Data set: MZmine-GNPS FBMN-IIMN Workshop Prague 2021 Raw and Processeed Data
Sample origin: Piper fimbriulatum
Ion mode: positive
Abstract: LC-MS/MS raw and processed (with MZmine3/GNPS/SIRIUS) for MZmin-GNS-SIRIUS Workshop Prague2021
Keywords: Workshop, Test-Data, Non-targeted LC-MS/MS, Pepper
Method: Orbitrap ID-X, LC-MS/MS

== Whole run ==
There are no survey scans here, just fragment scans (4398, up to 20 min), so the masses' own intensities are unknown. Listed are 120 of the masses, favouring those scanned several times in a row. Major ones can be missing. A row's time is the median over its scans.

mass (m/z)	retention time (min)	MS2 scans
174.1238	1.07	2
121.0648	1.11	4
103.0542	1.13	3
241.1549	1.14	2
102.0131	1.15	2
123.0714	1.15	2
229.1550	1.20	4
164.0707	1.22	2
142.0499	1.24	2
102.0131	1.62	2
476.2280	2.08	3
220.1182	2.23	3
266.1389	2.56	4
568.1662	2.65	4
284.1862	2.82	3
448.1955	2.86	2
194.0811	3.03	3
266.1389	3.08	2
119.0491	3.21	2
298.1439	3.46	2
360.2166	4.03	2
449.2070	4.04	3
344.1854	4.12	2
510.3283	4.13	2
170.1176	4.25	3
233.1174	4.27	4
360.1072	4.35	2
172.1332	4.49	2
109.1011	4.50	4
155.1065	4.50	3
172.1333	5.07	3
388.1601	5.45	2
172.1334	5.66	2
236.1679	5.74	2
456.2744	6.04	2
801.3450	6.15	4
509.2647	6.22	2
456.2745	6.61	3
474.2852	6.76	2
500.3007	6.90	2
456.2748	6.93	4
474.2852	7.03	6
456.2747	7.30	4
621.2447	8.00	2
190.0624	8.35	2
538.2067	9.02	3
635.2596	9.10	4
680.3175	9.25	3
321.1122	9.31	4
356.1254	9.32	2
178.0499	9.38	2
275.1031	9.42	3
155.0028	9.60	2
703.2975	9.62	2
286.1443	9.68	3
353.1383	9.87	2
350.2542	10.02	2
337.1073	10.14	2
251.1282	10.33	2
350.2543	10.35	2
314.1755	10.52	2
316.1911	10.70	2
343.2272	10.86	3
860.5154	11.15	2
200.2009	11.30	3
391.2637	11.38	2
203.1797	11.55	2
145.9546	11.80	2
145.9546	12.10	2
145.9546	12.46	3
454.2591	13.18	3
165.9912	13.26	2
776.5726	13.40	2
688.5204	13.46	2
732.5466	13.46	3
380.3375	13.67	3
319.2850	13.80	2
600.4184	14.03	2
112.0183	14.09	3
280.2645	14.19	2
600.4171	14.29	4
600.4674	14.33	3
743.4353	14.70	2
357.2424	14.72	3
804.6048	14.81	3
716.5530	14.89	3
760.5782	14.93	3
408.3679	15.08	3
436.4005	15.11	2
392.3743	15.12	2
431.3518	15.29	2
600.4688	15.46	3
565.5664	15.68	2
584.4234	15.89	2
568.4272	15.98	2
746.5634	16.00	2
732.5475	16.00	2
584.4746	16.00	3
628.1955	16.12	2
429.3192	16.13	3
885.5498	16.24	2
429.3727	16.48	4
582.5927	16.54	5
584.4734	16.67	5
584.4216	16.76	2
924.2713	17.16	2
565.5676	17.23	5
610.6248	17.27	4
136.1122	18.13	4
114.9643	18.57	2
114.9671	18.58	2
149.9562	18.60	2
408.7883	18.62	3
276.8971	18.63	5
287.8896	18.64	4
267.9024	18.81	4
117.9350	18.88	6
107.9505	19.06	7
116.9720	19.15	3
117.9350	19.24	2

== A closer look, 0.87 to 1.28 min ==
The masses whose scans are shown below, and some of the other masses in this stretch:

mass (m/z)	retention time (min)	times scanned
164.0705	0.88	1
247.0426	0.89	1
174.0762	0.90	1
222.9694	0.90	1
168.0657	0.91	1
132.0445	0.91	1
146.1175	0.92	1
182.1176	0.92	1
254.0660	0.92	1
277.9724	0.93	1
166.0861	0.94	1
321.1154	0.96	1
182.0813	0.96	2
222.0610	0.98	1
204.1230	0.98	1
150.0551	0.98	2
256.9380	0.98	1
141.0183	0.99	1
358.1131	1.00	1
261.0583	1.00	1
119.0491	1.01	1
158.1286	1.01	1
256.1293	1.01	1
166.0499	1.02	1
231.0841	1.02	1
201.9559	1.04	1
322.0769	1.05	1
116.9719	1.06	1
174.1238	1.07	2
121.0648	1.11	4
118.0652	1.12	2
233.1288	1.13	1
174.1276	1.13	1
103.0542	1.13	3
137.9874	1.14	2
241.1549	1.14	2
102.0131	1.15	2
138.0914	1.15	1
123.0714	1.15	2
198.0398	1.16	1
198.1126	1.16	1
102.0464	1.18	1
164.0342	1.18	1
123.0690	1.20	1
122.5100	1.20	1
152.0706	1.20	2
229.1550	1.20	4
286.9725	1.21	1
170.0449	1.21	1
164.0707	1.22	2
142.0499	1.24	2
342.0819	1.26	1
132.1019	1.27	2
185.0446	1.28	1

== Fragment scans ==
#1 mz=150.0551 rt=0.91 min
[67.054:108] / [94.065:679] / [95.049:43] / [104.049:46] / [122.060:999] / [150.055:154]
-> Peaks explained: 122.060 C7H8NO+, 104.049 C7H6N+, 94.065 C6H8N+, 67.054 C5H7+. The ion is C8H8NO2+. Likely class: Pyridines and derivatives.

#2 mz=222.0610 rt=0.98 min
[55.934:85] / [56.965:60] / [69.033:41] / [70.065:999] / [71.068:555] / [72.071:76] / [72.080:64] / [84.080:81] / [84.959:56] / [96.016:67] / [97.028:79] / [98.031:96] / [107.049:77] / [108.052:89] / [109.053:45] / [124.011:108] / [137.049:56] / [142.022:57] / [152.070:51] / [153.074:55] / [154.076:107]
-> The ion is C7H12NO7+. This scan alone may not settle the call.

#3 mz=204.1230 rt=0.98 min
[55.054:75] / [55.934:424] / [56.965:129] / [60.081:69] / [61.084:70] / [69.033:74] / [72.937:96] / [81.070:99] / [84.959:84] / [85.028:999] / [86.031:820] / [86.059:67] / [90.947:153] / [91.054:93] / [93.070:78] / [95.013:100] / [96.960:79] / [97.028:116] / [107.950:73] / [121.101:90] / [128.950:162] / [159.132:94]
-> The ion is C9H18NO4+. Some main peaks are unassigned, so the spectrum may be mixed.

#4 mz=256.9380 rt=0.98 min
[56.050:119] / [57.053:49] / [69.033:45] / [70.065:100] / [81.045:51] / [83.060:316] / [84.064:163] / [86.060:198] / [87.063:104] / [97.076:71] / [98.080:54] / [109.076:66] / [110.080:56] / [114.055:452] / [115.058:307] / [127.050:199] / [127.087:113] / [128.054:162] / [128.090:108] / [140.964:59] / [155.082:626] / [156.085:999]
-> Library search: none. No confident formula. Low-mass fragments fit 56.050 C3H6N+.

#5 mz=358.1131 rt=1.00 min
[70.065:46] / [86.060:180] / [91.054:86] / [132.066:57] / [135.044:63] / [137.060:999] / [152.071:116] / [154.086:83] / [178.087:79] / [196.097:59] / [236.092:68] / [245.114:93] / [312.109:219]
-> Best ion formula, uncertain: C15H20NO9+. This spectrum alone may not be enough to confirm it.

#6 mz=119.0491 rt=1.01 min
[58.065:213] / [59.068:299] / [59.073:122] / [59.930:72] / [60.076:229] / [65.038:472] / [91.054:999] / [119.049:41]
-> Peaks explained: 91.054 C7H7+, 65.038 C5H5+. The ion is C8H7O+.

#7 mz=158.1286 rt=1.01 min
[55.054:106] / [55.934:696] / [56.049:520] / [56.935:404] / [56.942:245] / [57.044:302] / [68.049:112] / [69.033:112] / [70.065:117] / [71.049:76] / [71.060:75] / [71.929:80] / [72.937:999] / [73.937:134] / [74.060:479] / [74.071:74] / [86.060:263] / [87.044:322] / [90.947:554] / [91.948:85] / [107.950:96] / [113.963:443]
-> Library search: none. No confident formula. Low-mass fragments fit 87.044 C4H7O2+, 86.060 C4H8NO+, 74.060 C3H8NO+, 57.044 C2H5N2+, 56.049 C3H6N+.

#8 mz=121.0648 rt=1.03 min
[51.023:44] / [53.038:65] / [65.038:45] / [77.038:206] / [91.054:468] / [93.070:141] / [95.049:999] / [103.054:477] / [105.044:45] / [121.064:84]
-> Assigned product ions: 103.054 C8H7+, 95.049 C6H7O+, 91.054 C7H7+, 77.038 C6H5+. The ion is C8H9O+.

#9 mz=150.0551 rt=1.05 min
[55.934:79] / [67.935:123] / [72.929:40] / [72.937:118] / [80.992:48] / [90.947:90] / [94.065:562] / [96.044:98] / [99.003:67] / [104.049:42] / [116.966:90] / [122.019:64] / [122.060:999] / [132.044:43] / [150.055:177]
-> Fragments: 122.060 C7H8NO+, 96.044 C5H6NO+, 94.065 C6H8N+. The ion is C8H8NO2+.

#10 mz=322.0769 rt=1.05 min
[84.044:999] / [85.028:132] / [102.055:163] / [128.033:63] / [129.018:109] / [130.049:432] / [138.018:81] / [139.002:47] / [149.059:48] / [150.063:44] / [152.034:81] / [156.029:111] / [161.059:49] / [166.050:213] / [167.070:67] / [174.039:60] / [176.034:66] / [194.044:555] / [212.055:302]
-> Assigned product ions: 212.055 C9H10NO5+, 194.044 C9H8NO4+, 166.050 C8H8NO3+, 130.049 C5H8NO3+, 102.055 C4H8NO2+, 84.044 C4H6NO+. The ion is C11H16NO10+. Likely class: Carboxylic acids and derivatives.

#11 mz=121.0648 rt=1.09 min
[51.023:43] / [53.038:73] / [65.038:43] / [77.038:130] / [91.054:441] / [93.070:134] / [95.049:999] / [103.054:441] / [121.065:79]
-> Assigned product ions: 103.054 C8H7+, 95.049 C6H7O+, 93.070 C7H9+, 91.054 C7H7+, 77.038 C6H5+, 53.038 C4H5+. The ion is C8H9O+.

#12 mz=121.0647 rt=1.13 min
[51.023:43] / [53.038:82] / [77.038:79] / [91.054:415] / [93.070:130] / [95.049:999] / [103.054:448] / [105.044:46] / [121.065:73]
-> Fragments: 103.054 C8H7+, 95.049 C6H7O+, 91.054 C7H7+. The ion is C8H9O+.

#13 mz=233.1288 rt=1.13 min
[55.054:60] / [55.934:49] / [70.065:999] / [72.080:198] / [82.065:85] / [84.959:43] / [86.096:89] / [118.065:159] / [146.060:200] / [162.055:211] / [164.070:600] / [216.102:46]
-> Assigned product ions: 164.070 C9H10NO2+, 162.055 C9H8NO2+, 70.065 C4H8N+. The ion is C13H17N2O2+.

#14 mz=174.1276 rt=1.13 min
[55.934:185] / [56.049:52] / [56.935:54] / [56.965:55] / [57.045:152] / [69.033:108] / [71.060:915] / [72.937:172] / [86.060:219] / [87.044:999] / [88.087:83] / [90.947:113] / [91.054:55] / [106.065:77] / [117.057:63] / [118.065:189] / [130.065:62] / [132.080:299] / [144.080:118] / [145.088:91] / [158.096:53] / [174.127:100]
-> Assigned product ions: 144.080 C10H10N+, 132.080 C9H10N+, 118.065 C8H8N+. Best ion formula, uncertain: C12H16N+. Some main peaks are unassigned, so the spectrum may be mixed.

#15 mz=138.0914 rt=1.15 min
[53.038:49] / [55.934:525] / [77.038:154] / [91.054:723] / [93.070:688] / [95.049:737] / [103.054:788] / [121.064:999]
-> Fragments: 121.064 C8H9O+, 103.054 C8H7+. The ion is C8H12NO+.

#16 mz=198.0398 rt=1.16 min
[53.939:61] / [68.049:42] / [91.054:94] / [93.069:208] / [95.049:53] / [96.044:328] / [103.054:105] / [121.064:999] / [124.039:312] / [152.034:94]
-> Assigned product ions: 152.034 C7H6NO3+, 124.039 C6H6NO2+, 96.044 C5H6NO+, 95.049 C6H7O+, 91.054 C7H7+, 68.049 C4H6N+. C8H8NO5+; most likely C8H7NO5 as [M+H]+. No structure assigned. Some main peaks are unassigned, so the spectrum may be mixed.

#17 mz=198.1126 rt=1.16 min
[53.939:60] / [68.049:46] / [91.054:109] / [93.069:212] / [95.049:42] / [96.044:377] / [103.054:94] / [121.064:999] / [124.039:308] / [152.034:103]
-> Assigned product ions: 121.064 C8H9O+, 103.054 C8H7+, 95.049 C6H7O+, 93.069 C7H9+, 91.054 C7H7+. The ion is C10H16NO3+.

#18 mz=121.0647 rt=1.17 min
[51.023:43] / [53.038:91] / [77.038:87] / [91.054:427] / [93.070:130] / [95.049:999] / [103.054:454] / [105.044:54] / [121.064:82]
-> Fragment formulas: 103.054 C8H7+, 95.049 C6H7O+, 93.070 C7H9+, 91.054 C7H7+, 77.038 C6H5+, 53.038 C4H5+. The ion is C8H9O+.

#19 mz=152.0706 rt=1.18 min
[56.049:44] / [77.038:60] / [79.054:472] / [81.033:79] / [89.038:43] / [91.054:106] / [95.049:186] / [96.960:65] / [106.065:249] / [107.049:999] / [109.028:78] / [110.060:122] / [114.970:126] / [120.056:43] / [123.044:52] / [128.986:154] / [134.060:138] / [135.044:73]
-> Assigned ions: 107.049 C7H7O+, 106.065 C7H8N+, 95.049 C6H7O+, 79.054 C6H7+. The ion is C8H10NO2+.

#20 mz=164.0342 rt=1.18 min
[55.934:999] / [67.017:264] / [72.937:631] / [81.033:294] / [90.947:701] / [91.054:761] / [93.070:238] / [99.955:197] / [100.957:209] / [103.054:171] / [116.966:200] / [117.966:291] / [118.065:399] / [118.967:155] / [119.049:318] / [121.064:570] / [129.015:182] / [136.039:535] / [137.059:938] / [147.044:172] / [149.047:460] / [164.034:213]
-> Best ion formula, uncertain: C8H6NO3+. This spectrum alone may not be enough to confirm it. Some main peaks are unassigned, so the spectrum may be mixed.

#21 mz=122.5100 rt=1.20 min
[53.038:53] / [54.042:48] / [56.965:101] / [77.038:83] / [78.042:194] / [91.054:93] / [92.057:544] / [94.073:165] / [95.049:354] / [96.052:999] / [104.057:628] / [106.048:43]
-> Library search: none. No confident formula.

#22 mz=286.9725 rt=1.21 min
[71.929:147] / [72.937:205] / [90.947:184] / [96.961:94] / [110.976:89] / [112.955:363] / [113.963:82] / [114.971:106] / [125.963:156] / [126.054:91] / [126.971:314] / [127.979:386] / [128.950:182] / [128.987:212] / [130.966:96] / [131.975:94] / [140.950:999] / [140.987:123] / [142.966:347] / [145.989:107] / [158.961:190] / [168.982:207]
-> Likely inorganic or metal-containing ion.

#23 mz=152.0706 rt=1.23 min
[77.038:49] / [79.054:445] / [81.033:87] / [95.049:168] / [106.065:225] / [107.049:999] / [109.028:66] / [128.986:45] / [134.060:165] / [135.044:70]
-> Assigned product ions: 134.060 C8H8NO+, 107.049 C7H7O+, 106.065 C7H8N+, 95.049 C6H7O+, 81.033 C5H5O+, 79.054 C6H7+. The ion is C8H10NO2+.
Ranked candidates for C8H11NO3 [M+H-H2O]+: Norepinephrine, NCC(O)c1ccc(O)c(O)c1: 0.35 | 2-(2-amino-1-hydroxyethyl)benzene-1,4-diol, NCC(O)c1cc(O)ccc1O: 0.03 | other: 0.62

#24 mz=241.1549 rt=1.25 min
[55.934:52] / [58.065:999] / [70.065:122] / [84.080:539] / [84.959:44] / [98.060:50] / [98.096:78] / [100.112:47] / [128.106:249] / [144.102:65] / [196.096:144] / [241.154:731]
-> Assigned product ions: 196.096 C10H14NO3+, 128.106 C7H14NO+, 84.080 C5H10N+, 58.065 C3H8N+. The ion is C12H21N2O3+.

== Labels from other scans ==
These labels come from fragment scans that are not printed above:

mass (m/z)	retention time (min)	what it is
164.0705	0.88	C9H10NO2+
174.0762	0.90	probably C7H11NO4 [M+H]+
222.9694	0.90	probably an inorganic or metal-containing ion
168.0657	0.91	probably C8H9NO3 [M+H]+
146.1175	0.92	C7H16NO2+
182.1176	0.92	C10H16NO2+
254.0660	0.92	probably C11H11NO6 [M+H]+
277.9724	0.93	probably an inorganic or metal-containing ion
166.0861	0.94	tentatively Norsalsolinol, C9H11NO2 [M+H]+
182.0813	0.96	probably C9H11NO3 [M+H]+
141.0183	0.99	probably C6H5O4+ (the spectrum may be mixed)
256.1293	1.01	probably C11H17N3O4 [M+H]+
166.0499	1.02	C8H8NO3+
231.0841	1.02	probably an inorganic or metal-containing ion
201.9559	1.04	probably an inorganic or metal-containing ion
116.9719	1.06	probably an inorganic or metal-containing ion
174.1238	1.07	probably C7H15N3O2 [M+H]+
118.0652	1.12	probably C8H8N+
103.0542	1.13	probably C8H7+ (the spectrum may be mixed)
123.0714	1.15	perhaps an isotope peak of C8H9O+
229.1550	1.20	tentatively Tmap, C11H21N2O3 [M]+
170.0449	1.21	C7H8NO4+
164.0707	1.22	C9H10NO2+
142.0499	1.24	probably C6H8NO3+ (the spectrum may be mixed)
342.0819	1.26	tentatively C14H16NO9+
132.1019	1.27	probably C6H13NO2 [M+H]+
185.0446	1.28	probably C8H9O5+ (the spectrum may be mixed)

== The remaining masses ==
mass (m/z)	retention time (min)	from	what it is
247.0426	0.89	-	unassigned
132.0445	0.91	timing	probably [M+H-2H2O]+ of the molecule that gives 168.0657 (C8H9NO3)
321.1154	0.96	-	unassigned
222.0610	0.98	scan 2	probably C7H12NO7+
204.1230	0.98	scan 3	probably C9H18NO4+ (the spectrum may be mixed)
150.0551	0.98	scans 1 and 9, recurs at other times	C8H8NO2+ (perhaps background, or a peak's tail)
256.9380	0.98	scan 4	unassigned
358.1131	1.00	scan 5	tentatively C15H20NO9+
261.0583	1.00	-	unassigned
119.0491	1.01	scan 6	C8H7O+
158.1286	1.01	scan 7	unassigned
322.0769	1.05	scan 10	C11H16NO10+
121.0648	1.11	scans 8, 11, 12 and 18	C8H9O+
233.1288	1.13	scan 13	C13H17N2O2+
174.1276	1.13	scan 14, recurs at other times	tentatively C12H16N+ (the spectrum may be mixed) (perhaps background, or a peak's tail)
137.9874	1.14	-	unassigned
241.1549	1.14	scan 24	C12H21N2O3+
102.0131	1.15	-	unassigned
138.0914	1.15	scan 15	C8H12NO+
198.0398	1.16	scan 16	probably C8H7NO5 [M+H]+ (the spectrum may be mixed)
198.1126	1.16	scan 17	C10H16NO3+
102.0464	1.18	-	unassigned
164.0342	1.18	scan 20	tentatively C8H6NO3+ (the spectrum may be mixed)
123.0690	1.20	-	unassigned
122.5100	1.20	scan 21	unassigned
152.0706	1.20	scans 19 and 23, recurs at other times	C8H10NO2+ (perhaps background, or a peak's tail)
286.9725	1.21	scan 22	probably an inorganic or metal-containing ion

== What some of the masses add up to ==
- At 0.91 min, 2 masses probably come from one molecule, C8H9NO3: 168.0657 [M+H]+ and 132.0445 [M+H-2H2O]+.